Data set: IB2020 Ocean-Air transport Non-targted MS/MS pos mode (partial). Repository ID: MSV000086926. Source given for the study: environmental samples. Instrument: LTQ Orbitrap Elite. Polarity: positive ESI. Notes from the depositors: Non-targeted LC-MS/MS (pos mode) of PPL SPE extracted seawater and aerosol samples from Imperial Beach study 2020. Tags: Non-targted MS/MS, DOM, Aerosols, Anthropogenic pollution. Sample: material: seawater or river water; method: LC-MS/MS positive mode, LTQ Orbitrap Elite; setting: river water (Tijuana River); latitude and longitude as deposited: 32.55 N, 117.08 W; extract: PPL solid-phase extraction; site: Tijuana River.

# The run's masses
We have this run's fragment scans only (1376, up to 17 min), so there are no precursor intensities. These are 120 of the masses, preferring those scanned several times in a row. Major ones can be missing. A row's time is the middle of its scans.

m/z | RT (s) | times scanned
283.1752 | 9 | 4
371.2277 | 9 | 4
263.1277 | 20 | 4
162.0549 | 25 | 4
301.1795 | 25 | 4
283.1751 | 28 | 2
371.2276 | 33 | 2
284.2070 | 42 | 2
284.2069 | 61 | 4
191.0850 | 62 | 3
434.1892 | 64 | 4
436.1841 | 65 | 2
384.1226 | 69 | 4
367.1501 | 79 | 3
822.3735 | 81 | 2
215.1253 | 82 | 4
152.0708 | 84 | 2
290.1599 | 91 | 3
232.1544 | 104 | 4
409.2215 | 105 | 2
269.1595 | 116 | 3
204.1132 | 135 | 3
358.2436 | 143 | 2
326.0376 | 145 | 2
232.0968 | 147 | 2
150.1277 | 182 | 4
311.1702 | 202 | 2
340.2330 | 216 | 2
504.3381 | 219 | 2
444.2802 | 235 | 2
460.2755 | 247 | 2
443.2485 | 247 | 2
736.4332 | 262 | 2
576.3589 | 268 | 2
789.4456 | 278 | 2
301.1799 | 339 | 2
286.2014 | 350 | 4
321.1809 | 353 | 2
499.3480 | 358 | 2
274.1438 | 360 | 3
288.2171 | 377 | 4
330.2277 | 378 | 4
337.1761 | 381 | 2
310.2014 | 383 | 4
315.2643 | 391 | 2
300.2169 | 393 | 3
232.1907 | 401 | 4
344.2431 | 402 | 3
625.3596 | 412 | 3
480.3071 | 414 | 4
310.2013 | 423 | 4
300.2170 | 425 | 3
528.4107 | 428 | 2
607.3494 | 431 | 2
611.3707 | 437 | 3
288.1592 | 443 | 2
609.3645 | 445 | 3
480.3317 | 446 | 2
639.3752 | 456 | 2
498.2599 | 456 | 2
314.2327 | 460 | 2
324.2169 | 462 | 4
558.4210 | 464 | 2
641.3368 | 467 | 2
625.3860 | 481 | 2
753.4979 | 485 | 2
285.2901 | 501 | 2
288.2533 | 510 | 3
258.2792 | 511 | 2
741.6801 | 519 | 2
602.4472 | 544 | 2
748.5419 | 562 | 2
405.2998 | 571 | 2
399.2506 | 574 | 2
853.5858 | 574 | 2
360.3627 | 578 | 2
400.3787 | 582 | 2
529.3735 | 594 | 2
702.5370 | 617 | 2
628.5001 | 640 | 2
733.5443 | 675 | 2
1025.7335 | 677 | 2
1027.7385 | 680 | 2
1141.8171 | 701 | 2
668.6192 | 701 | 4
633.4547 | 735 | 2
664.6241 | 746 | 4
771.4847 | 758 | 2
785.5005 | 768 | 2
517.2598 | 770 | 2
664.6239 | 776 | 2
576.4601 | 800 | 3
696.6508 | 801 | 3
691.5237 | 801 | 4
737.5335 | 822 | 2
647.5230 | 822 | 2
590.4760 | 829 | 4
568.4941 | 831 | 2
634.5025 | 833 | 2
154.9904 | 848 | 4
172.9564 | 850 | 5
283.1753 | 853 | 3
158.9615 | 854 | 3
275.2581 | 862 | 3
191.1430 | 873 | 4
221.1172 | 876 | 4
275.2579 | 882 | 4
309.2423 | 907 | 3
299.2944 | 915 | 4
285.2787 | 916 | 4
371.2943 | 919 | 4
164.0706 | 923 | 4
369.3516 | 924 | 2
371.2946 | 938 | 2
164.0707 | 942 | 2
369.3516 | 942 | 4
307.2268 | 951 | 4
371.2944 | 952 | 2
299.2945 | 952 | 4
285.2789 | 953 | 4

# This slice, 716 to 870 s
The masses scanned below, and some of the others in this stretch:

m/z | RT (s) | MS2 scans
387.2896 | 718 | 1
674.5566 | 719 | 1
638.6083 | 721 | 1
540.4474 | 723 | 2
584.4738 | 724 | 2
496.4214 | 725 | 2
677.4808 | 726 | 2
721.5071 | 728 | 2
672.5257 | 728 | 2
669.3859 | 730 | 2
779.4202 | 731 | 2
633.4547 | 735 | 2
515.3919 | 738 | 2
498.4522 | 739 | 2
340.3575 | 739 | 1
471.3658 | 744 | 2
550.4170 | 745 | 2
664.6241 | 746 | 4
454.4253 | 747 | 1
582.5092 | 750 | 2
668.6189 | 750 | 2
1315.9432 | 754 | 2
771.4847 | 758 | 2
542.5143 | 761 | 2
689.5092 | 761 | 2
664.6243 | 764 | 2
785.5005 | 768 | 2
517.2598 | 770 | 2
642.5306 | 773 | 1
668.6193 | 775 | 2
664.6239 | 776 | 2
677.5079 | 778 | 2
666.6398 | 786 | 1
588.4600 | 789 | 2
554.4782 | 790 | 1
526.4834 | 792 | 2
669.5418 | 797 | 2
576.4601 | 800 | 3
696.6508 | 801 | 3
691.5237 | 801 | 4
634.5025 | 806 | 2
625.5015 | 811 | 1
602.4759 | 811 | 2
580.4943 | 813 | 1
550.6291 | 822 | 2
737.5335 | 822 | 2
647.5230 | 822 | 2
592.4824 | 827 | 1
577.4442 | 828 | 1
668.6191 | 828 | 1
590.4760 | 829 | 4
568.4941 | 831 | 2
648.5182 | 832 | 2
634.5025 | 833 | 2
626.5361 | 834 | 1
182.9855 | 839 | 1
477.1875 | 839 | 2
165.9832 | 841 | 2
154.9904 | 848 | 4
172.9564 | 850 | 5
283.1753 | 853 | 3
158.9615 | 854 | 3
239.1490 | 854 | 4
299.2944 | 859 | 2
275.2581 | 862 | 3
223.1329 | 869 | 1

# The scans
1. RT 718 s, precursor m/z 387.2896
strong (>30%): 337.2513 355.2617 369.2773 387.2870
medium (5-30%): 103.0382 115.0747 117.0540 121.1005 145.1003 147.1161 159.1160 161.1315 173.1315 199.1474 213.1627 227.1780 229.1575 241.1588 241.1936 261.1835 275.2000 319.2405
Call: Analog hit: 12-Ketolithocholic acid | CC(CCC(=O)O)C1CCC2C3CCC4CC(O)CCC4(C)C3CC(=O)C12C | [M+H-H2O]+ | delta +14.0157 | +CH2. That gives C25H39O3+. The formula is firmer than the structure.
Fragment ions:
121.1005 C9H13+
145.1003 C11H13+
147.1161 C11H15+
159.1160 C12H15+
161.1315 C12H17+
173.1315 C13H17+
199.1474 C15H19+
213.1627 C16H21+
227.1780 C17H23+
229.1575 C16H21O+
241.1936 C18H25+
261.1835 C17H25O2+
275.2000 C18H27O2+
319.2405 C24H31+
337.2513 C24H33O+
355.2617 C24H35O2+ (loss of CH4O)
369.2773 C25H37O2+ (loss of H2O)
387.2870 C25H39O3+ (precursor)

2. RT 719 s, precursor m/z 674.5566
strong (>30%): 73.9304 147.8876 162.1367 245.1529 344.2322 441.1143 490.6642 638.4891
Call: Ion formula C38H76NO8+; adduct and structure open. This scan alone may not settle the call.

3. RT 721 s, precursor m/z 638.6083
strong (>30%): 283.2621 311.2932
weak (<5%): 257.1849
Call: Tentative composition C40H80NO4+.
Fragment ions:
283.2621 C18H35O2+
311.2932 C20H39O2+

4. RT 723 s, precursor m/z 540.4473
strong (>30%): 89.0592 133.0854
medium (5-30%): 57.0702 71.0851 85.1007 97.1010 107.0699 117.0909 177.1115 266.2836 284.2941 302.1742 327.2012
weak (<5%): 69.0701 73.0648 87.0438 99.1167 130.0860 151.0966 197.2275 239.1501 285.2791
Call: [M+NH4]+ of C28H58O8; a weak lead is CCCCCCCCCCCCCCOCCOCCOCCOCCOCCOCCOCCO or something close to it. Class: Organooxygen compounds.
Chance of each structure for C28H58O8 [M+NH4]+:
CCCCCCCCCCCCCCOCCOCCOCCOCCOCCOCCOCCO 0.33
not listed 0.67
Fragment ions:
57.0702 C4H9+
71.0851 C5H11+
73.0648 C4H9O+
85.1007 C6H13+
87.0438 C4H7O2+
97.1010 C7H13+
107.0699 C4H11O3+
117.0909 C6H13O2+
266.2836 C18H36N+
284.2941 C18H38NO+

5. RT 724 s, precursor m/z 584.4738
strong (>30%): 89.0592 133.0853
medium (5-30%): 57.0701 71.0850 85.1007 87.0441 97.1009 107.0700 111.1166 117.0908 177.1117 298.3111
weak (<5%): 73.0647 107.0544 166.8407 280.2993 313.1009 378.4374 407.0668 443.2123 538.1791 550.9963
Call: [M+NH4]+ of C30H62O9; a weak lead is CCCCCCCCCCCCCCOCCOCCOCCOCCOCCOCCOCCOCCO or something close to it. Class: Organooxygen compounds.
Chance of each structure for C30H62O9 [M+NH4]+:
CCCCCCCCCCCCCCOCCOCCOCCOCCOCCOCCOCCOCCO 0.35
not listed 0.65
Fragment ions:
57.0701 C4H9+
71.0850 C5H11+
73.0647 C4H9O+
85.1007 C6H13+
87.0441 C4H7O2+
89.0592 C4H9O2+
97.1009 C7H13+
107.0700 C4H11O3+
111.1166 C8H15+
117.0908 C6H13O2+
133.0853 C6H13O3+
177.1117 C8H17O4+
280.2993 C19H38N+

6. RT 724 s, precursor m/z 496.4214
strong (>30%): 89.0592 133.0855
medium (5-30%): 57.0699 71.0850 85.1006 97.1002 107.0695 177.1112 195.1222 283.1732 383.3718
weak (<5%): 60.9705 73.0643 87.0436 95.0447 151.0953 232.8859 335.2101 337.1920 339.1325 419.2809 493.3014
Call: [M+NH4]+ of C26H54O7; a weak lead is 3,6,9,12,15,18-Hexaoxadotriacontan-1-ol, CCCCCCCCCCCCCCOCCOCCOCCOCCOCCOCCO or something close to it. Class: Organooxygen compounds.
Chance of each structure for C26H54O7 [M+NH4]+:
3,6,9,12,15,18-Hexaoxadotriacontan-1-ol, CCCCCCCCCCCCCCOCCOCCOCCOCCOCCOCCO 0.37
not listed 0.63
Fragment ions:
57.0699 C4H9+
71.0850 C5H11+
73.0643 C4H9O+
85.1006 C6H13+
97.1002 C7H13+
107.0695 C4H11O3+
151.0953 C6H15O4+
195.1222 C8H19O5+
283.1732 C12H27O7+

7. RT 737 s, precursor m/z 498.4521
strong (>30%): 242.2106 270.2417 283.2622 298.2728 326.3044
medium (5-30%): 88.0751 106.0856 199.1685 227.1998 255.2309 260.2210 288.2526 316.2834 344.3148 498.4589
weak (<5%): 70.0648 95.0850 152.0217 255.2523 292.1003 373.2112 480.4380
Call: Ion formula C30H60NO4+; adduct and structure open. Class: Fatty Acyls.
Fragment ions:
88.0751 C4H10NO+
106.0856 C4H12NO2+
199.1685 C12H23O2+
227.1998 C14H27O2+
242.2106 C14H28NO2+
255.2309 C16H31O2+
260.2210 C14H30NO3+
270.2417 C16H32NO2+
283.2622 C18H35O2+
288.2526 C16H34NO3+
298.2728 C18H36NO2+
316.2834 C18H38NO3+
326.3044 C20H40NO2+
344.3148 C20H42NO3+

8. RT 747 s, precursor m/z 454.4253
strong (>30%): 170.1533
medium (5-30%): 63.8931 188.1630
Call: Ion formula C28H56NO3+; adduct and structure open. Class: Fatty Acyls.
Fragment ions:
170.1533 C10H20NO+
188.1630 C10H22NO2+

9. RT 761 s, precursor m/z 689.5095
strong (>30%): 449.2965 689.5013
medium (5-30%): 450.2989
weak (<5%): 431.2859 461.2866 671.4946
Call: C38H70N2NaO7+; most likely C38H70N2O7 as [M+Na]+. No structure assigned. Class: Carboxylic acids and derivatives.
Fragment ions:
449.2965 C23H42N2NaO5+
689.5013 C38H70N2NaO7+ (precursor)

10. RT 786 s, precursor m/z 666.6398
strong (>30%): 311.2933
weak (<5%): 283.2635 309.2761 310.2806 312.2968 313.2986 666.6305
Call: Tentative composition C42H84NO4+.
Fragment ions:
311.2933 C20H39O2+
666.6305 C42H84NO4+ (precursor)

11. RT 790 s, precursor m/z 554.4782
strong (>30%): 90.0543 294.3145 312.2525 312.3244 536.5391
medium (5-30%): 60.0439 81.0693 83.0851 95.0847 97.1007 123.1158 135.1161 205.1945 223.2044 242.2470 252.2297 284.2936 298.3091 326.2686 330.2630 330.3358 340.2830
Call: C33H64NO5+; most likely C33H63NO5 as [M+H]+. No structure assigned. Class: Carboxylic acids and derivatives. This scan alone may not settle the call.
Chance of each structure for C33H63NO5 [M+H]+:
Topostin B-553, CCCCCCCCCCCCCC(CC(=O)NCC(=O)O)OC(=O)CCCCCCCCCCCC(C)C 0.08
CC(C)CCCCCCCCCCCC(=O)OC(CCCCCCCCCCC(C)C)CC(=O)NCC(=O)O 0.04
not listed 0.88
Fragment ions:
60.0439 C2H6NO+
81.0693 C6H9+
83.0851 C6H11+
90.0543 C3H8NO2+
95.0847 C7H11+
97.1007 C7H13+
123.1158 C9H15+
135.1161 C10H15+
205.1945 C15H25+
223.2044 C15H27O+
242.2470 C15H32NO+
284.2936 C18H38NO+
294.3145 C20H40N+
298.3091 C19H40NO+
312.2525 C18H34NO3+
312.3244 C20H42NO+
330.2630 C18H36NO4+
330.3358 C20H44NO2+
340.2830 C20H38NO3+

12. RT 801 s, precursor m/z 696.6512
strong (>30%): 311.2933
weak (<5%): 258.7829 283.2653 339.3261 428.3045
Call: Tentative composition C43H86NO5+. This scan alone may not settle the call.
Fragment ions:
311.2933 C20H39O2+

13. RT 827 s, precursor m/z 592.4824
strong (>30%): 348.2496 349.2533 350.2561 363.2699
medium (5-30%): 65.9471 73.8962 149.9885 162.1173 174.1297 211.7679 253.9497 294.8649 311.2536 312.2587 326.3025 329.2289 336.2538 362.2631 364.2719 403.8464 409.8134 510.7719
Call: Tentative composition C34H65NNaO5+. The selected precursor is its M+2 isotope peak.

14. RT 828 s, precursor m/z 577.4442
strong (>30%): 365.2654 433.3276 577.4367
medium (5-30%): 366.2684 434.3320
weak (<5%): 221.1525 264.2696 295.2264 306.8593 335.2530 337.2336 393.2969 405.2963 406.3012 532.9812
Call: Ranked ion formulas (unconfirmed): C33H62NaO6+, score 0.21.

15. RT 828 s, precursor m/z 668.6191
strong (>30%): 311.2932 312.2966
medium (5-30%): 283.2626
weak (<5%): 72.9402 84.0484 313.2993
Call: Tentative composition C41H82NO5+.
Fragment ions:
283.2626 C18H35O2+
311.2932 C20H39O2+

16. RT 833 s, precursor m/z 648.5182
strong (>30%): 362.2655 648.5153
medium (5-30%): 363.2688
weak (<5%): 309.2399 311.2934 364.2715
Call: Tentative composition C37H71NNaO6+.
Fragment ions:
362.2655 C20H37NNaO3+
648.5153 C37H71NNaO6+ (precursor)

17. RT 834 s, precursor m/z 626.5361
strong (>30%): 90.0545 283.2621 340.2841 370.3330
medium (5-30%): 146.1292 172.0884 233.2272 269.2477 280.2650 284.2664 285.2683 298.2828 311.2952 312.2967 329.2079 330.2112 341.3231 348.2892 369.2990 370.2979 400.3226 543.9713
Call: Tentative composition C37H72NO6+.

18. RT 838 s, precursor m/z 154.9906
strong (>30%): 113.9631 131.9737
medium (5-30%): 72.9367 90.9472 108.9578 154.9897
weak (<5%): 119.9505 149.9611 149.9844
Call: Likely inorganic or metal-containing ion.

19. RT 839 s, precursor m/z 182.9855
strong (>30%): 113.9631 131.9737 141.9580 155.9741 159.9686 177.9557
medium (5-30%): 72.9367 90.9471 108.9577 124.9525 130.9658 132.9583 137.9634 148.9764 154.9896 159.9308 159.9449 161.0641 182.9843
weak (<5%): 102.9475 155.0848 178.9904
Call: Likely inorganic or metal-containing ion.

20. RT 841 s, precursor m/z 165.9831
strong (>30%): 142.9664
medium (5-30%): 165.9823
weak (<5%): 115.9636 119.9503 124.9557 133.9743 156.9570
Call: Likely inorganic or metal-containing ion.

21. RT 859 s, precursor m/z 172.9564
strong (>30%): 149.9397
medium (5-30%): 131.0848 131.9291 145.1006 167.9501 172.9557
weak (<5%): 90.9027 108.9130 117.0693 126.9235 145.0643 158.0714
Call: Likely inorganic or metal-containing ion.

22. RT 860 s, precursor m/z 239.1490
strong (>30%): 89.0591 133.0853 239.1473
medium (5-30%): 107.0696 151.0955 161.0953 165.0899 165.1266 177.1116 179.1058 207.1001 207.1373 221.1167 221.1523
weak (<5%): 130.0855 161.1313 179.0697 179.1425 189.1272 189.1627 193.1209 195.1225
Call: [M+H]+ of C10H22O6; a weak lead is pentaethylene glycol, OCCOCCOCCOCCOCCO or something close to it. This scan alone may not settle the call.
Chance of each structure for C10H22O6 [M+H]+:
pentaethylene glycol, OCCOCCOCCOCCOCCO 0.38
not listed 0.62
Fragment ions:
89.0591 C4H9O2+
107.0696 C4H11O3+
133.0853 C6H13O3+
151.0955 C6H15O4+ (loss of C4H8O2)
177.1116 C8H17O4+ (loss of C2H6O2)
195.1225 C8H19O5+ (loss of C2H4O)
239.1473 C10H23O6+ (precursor)

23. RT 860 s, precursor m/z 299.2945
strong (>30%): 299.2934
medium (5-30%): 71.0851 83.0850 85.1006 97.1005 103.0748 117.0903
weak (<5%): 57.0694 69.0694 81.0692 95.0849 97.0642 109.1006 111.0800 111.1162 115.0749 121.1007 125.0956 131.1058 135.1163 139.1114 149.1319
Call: Low-mass fragments fit 131.1058 C7H15O2+, 117.0903 C6H13O2+, 115.0749 C6H11O2+, 111.1162 C8H15+, 103.0748 C5H11O2+, 97.1005 C7H13+, 97.0642 C6H9O+, 95.0849 C7H11+, 85.1006 C6H13+, 83.0850 C6H11+, 81.0692 C6H9+, 71.0851 C5H11+, 69.0694 C5H9+, 57.0694 C4H9+.

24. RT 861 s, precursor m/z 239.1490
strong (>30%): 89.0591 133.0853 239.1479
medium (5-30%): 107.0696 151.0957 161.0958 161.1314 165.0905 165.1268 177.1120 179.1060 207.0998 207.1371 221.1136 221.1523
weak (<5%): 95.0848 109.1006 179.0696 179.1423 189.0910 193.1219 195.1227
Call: [M+H]+ of C10H22O6; probably pentaethylene glycol, OCCOCCOCCOCCOCCO or a near isomer. Class: Organooxygen compounds.
Chance of each structure for C10H22O6 [M+H]+:
pentaethylene glycol, OCCOCCOCCOCCOCCO 0.41
not listed 0.59
Fragment ions:
89.0591 C4H9O2+
95.0848 C7H11+
107.0696 C4H11O3+
109.1006 C8H13+
133.0853 C6H13O3+
151.0957 C6H15O4+ (loss of C4H8O2)
177.1120 C8H17O4+ (loss of C2H6O2)
195.1227 C8H19O5+ (loss of C2H4O)
239.1479 C10H23O6+ (precursor)

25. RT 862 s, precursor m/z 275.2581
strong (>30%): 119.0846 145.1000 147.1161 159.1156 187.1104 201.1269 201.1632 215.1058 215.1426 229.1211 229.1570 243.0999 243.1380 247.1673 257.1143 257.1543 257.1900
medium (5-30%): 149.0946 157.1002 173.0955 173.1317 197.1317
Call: Tentative composition C16H35O3+. This spectrum alone may not be enough to confirm it.

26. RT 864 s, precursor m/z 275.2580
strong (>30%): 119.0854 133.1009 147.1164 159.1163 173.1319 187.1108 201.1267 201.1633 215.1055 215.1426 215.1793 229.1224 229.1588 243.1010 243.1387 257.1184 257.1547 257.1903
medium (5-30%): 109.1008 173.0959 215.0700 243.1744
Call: Tentative composition C16H35O3+. This spectrum alone may not be enough to confirm it.

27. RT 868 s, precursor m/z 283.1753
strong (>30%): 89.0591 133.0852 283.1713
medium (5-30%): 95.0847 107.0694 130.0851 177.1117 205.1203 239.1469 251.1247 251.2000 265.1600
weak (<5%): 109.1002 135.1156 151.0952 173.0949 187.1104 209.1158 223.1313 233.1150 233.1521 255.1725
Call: [M+H]+ of C12H26O7, probably Hexaethylene glycol, OCCOCCOCCOCCOCCOCCO.
Chance of each structure for C12H26O7 [M+H]+:
Hexaethylene glycol, OCCOCCOCCOCCOCCOCCO 0.88
not listed 0.12
Fragment ions:
89.0591 C4H9O2+ (piece *CCOCCO)
95.0847 C7H11+
107.0694 C4H11O3+ (piece *OCCOCCO)
109.1002 C8H13+
133.0852 C6H13O3+ (piece *CCOCCOCCO)
135.1156 C10H15+
151.0952 C6H15O4+ (piece *OCCOCCOCCO)
177.1117 C8H17O4+ (piece *CCOCCOCCOCCO)
239.1469 C10H23O6+ (loss of C2H4O)
283.1713 C12H27O7+ (precursor)

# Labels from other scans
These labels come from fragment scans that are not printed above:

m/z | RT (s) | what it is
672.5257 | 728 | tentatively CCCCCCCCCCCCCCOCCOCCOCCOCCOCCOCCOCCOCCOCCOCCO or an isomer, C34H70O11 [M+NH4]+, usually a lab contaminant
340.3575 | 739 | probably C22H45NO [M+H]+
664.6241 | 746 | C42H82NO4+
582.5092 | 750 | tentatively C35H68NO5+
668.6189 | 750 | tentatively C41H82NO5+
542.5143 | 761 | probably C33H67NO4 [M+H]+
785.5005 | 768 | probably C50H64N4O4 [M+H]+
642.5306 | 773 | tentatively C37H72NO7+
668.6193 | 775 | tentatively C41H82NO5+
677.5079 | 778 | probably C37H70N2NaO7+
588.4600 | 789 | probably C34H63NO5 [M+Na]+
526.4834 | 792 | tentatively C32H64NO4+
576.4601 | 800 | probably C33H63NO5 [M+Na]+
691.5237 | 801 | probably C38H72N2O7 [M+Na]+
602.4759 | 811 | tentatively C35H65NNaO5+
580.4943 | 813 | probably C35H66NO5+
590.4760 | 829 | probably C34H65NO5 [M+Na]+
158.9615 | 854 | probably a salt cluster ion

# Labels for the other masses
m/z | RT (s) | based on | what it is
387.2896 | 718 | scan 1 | C25H39O3+
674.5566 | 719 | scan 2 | probably C38H76NO8+
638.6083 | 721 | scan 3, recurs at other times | tentatively C40H80NO4+ (perhaps background, or a peak's tail)
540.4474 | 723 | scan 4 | tentatively CCCCCCCCCCCCCCOCCOCCOCCOCCOCCOCCOCCO or an isomer, C28H58O8 [M+NH4]+, usually a lab contaminant
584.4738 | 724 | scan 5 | tentatively CCCCCCCCCCCCCCOCCOCCOCCOCCOCCOCCOCCOCCO or an isomer, C30H62O9 [M+NH4]+, usually a lab contaminant
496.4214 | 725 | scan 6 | tentatively 3,6,9,12,15,18-Hexaoxadotriacontan-1-ol or an isomer, C26H54O7 [M+NH4]+, usually a lab contaminant
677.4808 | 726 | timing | probably [M+Na]+ of the molecule that gives 672.5257 (C34H70O11), usually a lab contaminant
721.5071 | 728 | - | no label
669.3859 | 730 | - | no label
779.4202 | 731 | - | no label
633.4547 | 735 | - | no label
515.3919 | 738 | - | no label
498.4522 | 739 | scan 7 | C30H60NO4+
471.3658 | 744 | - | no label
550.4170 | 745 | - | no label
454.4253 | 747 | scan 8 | C28H56NO3+
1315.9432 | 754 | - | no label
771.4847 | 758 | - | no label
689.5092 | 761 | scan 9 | probably C38H70N2O7 [M+Na]+
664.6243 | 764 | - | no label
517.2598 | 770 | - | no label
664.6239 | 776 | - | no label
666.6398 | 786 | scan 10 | tentatively C42H84NO4+
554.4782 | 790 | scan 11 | probably C33H63NO5 [M+H]+
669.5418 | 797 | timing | probably [M+H]+ of the molecule that gives 691.5237 (C38H72N2O7)
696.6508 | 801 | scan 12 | tentatively C43H86NO5+
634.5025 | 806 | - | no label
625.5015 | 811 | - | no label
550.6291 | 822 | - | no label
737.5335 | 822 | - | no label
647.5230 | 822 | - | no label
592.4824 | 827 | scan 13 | perhaps an isotope peak of C34H65NNaO5+
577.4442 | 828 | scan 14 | no label
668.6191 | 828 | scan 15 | tentatively C41H82NO5+
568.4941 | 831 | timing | probably [M+H]+ of the molecule that gives 590.4760 (C34H65NO5)
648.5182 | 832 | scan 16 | tentatively C37H71NNaO6+
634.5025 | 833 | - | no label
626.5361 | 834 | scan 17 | tentatively C37H72NO6+
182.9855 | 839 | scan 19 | probably an inorganic or metal-containing ion
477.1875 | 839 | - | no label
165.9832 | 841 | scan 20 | probably an inorganic or metal-containing ion
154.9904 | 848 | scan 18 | probably an inorganic or metal-containing ion
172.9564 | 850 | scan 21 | probably an inorganic or metal-containing ion
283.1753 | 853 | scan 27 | likely Hexaethylene glycol, C12H26O7 [M+H]+, usually a lab contaminant
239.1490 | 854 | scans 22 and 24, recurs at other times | likely pentaethylene glycol or an isomer, C10H22O6 [M+H]+, usually a lab contaminant (perhaps background, or a peak's tail)
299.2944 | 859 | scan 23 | no label
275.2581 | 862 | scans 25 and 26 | tentatively C16H35O3+
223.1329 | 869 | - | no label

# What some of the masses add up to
- At 728 s, 2 masses probably come from one molecule, tentatively CCCCCCCCCCCCCCOCCOCCOCCOCCOCCOCCOCCOCCOCCOCCO or an isomer (C34H70O11), usually a lab contaminant: 672.5257 [M+NH4]+ and 677.4808 [M+Na]+.
- At 801 s, 2 masses probably come from one molecule, C38H72N2O7: 691.5237 [M+Na]+ and 669.5418 [M+H]+.
- At 829 s, 2 masses probably come from one molecule, C34H65NO5: 590.4760 [M+Na]+ and 568.4941 [M+H]+.